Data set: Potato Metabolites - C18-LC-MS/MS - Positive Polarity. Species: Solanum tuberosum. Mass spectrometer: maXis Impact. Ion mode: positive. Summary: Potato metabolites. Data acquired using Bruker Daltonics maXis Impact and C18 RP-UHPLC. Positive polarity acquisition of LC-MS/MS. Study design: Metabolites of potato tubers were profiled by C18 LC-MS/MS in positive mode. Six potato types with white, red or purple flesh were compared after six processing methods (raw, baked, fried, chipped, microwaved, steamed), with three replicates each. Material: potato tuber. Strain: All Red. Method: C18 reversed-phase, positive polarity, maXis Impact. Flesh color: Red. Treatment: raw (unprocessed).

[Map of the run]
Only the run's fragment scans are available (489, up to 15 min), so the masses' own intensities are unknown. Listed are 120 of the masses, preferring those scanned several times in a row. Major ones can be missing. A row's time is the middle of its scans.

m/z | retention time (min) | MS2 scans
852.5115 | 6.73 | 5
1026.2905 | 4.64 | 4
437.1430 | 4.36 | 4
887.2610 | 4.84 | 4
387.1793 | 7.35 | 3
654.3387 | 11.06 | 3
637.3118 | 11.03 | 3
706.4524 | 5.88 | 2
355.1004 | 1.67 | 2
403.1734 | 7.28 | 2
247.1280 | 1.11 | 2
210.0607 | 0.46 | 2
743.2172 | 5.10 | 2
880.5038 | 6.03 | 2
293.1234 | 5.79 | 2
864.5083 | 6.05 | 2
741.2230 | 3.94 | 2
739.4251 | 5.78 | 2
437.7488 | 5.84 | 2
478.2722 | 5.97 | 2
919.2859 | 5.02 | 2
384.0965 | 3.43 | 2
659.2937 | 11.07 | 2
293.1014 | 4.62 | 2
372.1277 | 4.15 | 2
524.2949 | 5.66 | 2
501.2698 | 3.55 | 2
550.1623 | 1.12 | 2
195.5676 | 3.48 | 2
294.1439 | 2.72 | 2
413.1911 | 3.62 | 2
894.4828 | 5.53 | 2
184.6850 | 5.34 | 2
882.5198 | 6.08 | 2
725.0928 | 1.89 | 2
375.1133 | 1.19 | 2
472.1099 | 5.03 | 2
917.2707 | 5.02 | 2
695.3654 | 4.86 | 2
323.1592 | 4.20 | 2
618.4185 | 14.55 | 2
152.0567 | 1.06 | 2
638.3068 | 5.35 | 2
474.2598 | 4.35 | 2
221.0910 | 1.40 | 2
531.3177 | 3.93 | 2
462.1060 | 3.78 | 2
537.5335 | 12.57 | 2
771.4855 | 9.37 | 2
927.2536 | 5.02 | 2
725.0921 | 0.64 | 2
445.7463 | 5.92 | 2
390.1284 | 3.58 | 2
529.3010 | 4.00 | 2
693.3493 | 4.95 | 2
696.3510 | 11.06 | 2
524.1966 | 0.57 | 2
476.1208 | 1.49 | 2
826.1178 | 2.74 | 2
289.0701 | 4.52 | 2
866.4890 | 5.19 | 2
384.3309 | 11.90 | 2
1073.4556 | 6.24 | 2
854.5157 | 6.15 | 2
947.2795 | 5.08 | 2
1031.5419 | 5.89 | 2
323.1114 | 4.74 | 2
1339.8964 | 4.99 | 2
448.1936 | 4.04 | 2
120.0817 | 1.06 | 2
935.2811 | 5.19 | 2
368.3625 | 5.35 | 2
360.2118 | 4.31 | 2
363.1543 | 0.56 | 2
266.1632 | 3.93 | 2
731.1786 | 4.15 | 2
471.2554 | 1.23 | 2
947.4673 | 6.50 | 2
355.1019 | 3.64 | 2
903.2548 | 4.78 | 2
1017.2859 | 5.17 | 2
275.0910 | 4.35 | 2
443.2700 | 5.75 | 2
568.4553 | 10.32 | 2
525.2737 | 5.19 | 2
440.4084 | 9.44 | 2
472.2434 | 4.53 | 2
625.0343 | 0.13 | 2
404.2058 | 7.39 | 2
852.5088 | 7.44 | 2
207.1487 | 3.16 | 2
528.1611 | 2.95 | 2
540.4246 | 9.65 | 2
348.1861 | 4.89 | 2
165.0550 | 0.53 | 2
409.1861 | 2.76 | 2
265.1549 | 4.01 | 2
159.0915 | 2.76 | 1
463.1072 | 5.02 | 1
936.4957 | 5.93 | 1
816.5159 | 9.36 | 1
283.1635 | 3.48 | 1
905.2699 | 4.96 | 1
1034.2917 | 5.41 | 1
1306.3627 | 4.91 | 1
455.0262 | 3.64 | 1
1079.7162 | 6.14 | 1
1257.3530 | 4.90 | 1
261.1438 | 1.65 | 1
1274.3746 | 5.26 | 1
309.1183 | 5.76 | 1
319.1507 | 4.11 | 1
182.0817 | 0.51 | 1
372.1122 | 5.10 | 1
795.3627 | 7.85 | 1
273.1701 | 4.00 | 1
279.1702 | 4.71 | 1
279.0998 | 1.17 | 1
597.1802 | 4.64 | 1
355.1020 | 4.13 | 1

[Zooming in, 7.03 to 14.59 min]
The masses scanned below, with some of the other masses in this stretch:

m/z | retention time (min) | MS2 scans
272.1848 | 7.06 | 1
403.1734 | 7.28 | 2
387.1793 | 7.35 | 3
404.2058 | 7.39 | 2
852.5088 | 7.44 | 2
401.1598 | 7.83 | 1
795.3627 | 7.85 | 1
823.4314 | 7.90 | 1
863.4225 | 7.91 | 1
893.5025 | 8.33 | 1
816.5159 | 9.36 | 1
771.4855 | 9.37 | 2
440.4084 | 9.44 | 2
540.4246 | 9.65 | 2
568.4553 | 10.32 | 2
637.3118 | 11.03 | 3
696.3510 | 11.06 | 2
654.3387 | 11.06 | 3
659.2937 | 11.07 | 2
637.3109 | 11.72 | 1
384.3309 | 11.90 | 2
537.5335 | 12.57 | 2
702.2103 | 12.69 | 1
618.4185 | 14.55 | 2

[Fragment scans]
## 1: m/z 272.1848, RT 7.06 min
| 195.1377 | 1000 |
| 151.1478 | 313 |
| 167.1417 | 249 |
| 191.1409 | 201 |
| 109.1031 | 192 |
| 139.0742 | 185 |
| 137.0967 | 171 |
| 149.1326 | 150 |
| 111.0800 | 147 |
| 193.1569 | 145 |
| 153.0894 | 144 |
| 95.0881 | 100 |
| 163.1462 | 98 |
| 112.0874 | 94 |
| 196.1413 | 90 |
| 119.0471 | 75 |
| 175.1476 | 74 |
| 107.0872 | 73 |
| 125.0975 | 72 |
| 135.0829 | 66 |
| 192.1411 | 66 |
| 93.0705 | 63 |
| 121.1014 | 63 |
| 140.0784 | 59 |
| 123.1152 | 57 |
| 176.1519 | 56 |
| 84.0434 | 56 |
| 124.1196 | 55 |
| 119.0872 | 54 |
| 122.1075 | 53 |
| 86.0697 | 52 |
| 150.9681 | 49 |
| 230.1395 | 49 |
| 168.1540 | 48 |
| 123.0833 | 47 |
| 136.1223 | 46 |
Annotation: Ion C14H26NO4+, likely [M+NH4]+ of C14H22O4; structure open. (p = 0.94).
Fragment ions:
  m/z 230.1395 C11H20NO4+ (C3H6 lost)
  m/z 195.1377 C12H19O2+ (C2H7NO2 lost)
  m/z 175.1476 C13H19+
  m/z 167.1417 C11H19O+
  m/z 151.1478 C11H19+
  m/z 149.1326 C11H17+
  m/z 139.0742 C8H11O2+
  m/z 137.0967 C9H13O+
  m/z 121.1014 C9H13+
  m/z 111.0800 C7H11O+
  m/z 93.0705 C7H9+

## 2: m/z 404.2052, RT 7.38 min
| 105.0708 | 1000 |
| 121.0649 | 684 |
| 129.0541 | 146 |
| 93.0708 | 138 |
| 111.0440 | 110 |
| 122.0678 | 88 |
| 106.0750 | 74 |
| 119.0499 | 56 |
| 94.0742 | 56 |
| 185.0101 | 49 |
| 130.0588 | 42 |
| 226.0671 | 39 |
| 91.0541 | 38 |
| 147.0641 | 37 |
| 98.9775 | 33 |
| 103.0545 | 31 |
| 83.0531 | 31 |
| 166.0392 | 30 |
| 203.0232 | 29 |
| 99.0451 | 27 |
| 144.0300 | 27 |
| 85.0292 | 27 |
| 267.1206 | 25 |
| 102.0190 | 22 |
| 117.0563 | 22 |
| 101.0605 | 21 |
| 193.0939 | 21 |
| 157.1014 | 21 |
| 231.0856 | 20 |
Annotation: Ion C22H30NO6+, likely [M+NH4]+ of C22H26O6; structure open. (p = 0.97).
Possible structures for C22H26O6 [M+NH4]+ (probability):
  Cc1ccc(C2OC3COC(c4ccc(C)cc4)OC3C(C(O)CO)O2)cc1 (0.46)
  Cc1ccc(C2OCC(C(O)C(O)C3COC(c4ccc(C)cc4)O3)O2)cc1 (0.08)
  Cc1ccccc1C1OC2COC(c3ccccc3C)OC2C(C(O)CO)O1 (0.05)
  Cc1ccc(C2OCC(C3OC(c4ccc(C)cc4)OC3C(O)CO)O2)cc1 (0.05)
  something else (0.36)
Fragment ions:
  m/z 129.0541 C6H9O3+
  m/z 121.0649 C8H9O+
  m/z 119.0499 C8H7O+
  m/z 111.0440 C6H7O2+
  m/z 105.0708 C8H9+
  m/z 93.0708 C7H9+

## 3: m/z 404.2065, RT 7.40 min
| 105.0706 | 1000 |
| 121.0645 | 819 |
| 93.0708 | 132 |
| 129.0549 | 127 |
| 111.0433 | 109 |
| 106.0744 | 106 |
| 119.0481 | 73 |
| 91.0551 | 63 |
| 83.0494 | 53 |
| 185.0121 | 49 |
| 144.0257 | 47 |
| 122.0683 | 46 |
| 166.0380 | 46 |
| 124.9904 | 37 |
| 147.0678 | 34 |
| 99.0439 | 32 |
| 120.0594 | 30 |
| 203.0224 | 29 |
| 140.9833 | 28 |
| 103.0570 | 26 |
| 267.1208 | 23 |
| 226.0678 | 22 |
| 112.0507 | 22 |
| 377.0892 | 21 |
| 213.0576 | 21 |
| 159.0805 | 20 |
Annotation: Ion C22H30NO6+, likely [M+NH4]+ of C22H26O6; structure open. (p = 0.93).
Possible structures for C22H26O6 [M+NH4]+ (probability):
  Cc1ccc(C2OC3COC(c4ccc(C)cc4)OC3C(C(O)CO)O2)cc1 (0.47)
  Cc1ccc(C2OCC(C(O)C(O)C3COC(c4ccc(C)cc4)O3)O2)cc1 (0.09)
  Cc1ccccc1C1OC2COC(c3ccccc3C)OC2C(C(O)CO)O1 (0.04)
  Cc1ccc(C2OCC(C3OC(c4ccc(C)cc4)OC3C(O)CO)O2)cc1 (0.03)
  something else (0.37)
Fragment ions:
  m/z 129.0549 C6H9O3+
  m/z 121.0645 C8H9O+
  m/z 119.0481 C8H7O+
  m/z 111.0433 C6H7O2+
  m/z 105.0706 C8H9+
  m/z 93.0708 C7H9+
  m/z 91.0551 C7H7+
  m/z 83.0494 C5H7O+

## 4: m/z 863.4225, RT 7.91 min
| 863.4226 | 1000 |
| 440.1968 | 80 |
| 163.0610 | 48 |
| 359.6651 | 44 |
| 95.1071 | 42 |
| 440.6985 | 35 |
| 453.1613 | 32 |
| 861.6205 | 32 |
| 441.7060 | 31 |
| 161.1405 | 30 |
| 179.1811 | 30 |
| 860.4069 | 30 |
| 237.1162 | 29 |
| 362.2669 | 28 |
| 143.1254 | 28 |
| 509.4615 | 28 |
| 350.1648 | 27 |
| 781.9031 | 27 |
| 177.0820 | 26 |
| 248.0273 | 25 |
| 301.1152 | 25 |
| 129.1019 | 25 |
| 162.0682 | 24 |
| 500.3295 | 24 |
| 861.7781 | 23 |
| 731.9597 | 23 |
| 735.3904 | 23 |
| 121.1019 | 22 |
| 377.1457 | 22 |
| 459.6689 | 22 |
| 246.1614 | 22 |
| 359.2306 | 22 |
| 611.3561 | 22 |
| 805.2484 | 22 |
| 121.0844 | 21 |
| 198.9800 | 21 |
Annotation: By mass alone: 161.1405 C6H17N4O+, 121.1019 C9H13+.

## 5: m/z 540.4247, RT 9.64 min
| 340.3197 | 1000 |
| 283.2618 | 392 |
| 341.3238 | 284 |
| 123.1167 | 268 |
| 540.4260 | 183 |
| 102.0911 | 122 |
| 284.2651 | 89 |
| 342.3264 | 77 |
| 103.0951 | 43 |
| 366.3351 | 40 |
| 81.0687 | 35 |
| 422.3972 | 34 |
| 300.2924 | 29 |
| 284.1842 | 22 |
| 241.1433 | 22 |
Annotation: Ion C31H58NO6+, likely [M+H]+ of C31H57NO6; structure open. (p = 0.80).
Possible structures for C31H57NO6 [M+H]+ (probability):
  CCCCCCCCCCCCCCCC(=O)OCCN1C(C)(C)CC(OC(=O)CCC(=O)O)CC1(C)C (in silico) (0.23)
  something else (0.77)
Fragment ions:
  m/z 540.4260 precursor
  m/z 340.3197 C21H42NO2+
  m/z 283.2618 C18H35O2+
  m/z 123.1167 C9H15+
  m/z 102.0911 C5H12NO+

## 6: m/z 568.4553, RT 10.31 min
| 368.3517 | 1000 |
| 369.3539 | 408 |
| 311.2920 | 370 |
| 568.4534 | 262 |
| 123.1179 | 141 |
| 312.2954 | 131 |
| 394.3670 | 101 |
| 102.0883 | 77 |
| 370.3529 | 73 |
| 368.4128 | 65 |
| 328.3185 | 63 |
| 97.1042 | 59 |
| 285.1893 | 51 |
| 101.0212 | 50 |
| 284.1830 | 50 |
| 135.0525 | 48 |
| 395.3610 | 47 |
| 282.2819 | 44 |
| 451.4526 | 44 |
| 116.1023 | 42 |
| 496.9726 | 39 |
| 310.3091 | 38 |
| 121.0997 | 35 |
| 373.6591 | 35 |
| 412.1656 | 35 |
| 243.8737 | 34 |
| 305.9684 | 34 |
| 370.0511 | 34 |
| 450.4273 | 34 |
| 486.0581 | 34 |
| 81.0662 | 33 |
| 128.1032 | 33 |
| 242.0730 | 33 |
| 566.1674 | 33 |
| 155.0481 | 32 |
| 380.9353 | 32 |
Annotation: Ion C33H62NO6+, likely [M+H]+ of C33H61NO6; structure open. This scan alone may not settle the call. (p = 0.81).
Possible structures for C33H61NO6 [M+H]+ (probability):
  CCCCCCCCCCCCCCCCCC(=O)OCCN1C(C)(C)CC(OC(=O)CCC(=O)O)CC1(C)C (in silico) (0.18)
  something else (0.82)
Fragment ions:
  m/z 568.4534 precursor
  m/z 451.4526 C30H59O2+
  m/z 394.3670 C25H48NO2+
  m/z 368.3517 C23H46NO2+
  m/z 328.3185 C20H42NO2+
  m/z 311.2920 C20H39O2+
  m/z 123.1179 C9H15+

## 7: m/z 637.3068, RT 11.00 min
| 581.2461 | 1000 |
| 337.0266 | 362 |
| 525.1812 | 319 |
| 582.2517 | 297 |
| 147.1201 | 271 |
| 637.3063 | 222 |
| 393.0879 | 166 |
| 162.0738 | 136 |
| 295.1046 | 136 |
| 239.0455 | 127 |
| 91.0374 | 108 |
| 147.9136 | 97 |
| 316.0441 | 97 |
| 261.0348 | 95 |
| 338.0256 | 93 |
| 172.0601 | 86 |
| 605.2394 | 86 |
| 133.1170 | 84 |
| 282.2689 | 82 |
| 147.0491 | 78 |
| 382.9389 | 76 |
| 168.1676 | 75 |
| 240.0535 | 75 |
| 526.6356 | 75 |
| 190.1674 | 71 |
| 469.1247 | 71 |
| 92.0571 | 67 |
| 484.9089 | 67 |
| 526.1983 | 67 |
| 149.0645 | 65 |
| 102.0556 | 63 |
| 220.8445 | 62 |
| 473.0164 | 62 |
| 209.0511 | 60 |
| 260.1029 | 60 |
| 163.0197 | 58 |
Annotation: Mass differences fit C4H8 to 581.2461. By mass alone: 102.0556 C4H8NO2+.

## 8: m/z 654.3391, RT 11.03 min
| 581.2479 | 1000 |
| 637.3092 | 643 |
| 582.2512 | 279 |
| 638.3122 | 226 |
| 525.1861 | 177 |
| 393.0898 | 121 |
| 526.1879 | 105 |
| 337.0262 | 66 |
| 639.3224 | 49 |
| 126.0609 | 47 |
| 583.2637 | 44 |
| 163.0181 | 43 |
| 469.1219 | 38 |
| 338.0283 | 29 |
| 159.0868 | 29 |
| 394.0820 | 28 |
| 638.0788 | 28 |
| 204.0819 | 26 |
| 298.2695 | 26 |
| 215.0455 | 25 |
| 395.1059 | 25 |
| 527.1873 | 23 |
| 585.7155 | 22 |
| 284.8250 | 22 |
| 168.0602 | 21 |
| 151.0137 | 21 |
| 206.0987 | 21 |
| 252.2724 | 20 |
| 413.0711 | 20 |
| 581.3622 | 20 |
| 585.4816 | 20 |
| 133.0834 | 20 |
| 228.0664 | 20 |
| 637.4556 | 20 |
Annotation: Level 4: C37H42F2N7O2+.
Fragment ions:
  m/z 637.3092 C37H39F2N6O2+ (NH3 lost)
  m/z 583.2637 C33H33F2N6O2+ (C4H9N lost)
  m/z 581.2479 C33H31F2N6O2+ (C4H11N lost)
  m/z 526.1879 C29H24F2N6O2+•
  m/z 525.1861 C29H23F2N6O2+

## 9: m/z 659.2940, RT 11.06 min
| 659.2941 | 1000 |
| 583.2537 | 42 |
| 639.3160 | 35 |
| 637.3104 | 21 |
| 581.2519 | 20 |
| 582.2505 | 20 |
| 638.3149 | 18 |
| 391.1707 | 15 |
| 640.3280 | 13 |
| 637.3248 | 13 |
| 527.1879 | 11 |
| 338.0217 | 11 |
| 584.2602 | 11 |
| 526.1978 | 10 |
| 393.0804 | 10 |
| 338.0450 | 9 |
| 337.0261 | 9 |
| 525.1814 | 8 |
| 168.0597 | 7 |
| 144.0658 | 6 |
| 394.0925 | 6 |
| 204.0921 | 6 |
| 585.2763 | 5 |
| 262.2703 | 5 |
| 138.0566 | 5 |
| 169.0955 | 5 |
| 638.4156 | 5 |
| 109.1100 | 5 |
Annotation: Mass differences fit C2H5NO2 to 584.2602. By mass alone: 144.0658 C6H10NO3+.

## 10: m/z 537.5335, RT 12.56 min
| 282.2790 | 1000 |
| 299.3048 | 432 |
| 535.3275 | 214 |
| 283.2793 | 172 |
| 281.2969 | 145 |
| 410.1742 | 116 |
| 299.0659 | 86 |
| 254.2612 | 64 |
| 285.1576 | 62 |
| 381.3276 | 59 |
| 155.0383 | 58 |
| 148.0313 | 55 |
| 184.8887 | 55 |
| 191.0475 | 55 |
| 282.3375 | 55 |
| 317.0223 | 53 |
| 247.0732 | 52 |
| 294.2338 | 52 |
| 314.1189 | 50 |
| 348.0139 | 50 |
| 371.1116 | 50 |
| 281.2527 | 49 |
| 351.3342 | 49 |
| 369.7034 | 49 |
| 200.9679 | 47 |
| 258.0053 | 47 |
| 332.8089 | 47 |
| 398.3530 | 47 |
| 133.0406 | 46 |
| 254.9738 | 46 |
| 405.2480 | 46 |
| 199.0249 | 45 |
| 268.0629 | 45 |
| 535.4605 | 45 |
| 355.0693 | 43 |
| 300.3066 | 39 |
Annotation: Ion C34H69N2O2+, likely [M+H]+ of C34H68N2O2; structure open. (p = 0.74).
Possible structures for C34H68N2O2 [M+H]+ (probability):
  N-[2-(hexadecanoylamino)ethyl]hexadecanamide, CCCCCCCCCCCCCCCC(=O)NCCNC(=O)CCCCCCCCCCCCCCC (0.39)
  2-hexyl-N-[2-(2-hexyldecanoylamino)ethyl]decanamide, CCCCCCCCC(CCCCCC)C(=O)NCCNC(=O)C(CCCCCC)CCCCCCCC (0.04)
  something else (0.57)
Fragment ions:
  m/z 351.3342 C22H43N2O+
  m/z 299.3048 C18H39N2O+
  m/z 282.2790 C18H36NO+
  m/z 281.2969 C18H37N2+

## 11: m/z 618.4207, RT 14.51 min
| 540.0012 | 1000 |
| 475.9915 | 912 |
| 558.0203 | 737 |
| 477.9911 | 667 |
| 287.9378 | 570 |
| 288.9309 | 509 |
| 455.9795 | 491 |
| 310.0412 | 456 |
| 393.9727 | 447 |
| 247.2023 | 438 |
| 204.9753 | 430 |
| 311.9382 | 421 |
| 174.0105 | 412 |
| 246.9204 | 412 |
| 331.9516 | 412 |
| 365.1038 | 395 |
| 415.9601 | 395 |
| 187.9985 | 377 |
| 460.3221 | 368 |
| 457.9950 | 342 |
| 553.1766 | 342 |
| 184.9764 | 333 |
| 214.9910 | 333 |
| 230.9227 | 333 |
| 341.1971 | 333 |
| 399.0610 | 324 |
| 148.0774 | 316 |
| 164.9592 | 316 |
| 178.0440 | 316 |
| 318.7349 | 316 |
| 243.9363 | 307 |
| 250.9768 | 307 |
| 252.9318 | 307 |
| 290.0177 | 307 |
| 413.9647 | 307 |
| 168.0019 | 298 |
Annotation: Tentative composition C32H60NO10+. Some main peaks are unassigned, so the spectrum may be mixed.

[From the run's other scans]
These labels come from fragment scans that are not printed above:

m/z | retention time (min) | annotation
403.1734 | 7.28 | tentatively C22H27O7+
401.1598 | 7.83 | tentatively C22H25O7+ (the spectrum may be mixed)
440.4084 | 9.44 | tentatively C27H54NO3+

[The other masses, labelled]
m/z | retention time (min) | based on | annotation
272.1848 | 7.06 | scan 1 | probably C14H22O4 [M+NH4]+
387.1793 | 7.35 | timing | probably [M+H]+ of the molecule that gives 404.2058 (C22H26O6)
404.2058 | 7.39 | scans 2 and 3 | probably C22H26O6 [M+NH4]+
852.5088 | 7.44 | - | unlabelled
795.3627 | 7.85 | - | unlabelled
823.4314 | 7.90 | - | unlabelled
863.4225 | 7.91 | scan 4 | unlabelled
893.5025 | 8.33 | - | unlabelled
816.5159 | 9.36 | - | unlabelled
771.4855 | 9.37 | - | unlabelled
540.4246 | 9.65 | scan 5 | probably C31H57NO6 [M+H]+
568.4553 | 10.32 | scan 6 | probably C33H61NO6 [M+H]+
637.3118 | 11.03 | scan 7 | unlabelled
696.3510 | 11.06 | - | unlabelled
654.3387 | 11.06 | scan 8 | C37H42F2N7O2+
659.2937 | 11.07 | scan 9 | unlabelled
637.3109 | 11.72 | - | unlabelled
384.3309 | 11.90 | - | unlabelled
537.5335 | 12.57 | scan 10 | probably C34H68N2O2 [M+H]+
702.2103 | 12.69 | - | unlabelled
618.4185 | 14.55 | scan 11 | tentatively C32H60NO10+ (the spectrum may be mixed)

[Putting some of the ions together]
- At 7.39 min, 2 masses probably come from one molecule, C22H26O6: 404.2058 [M+NH4]+ and 387.1793 [M+H]+.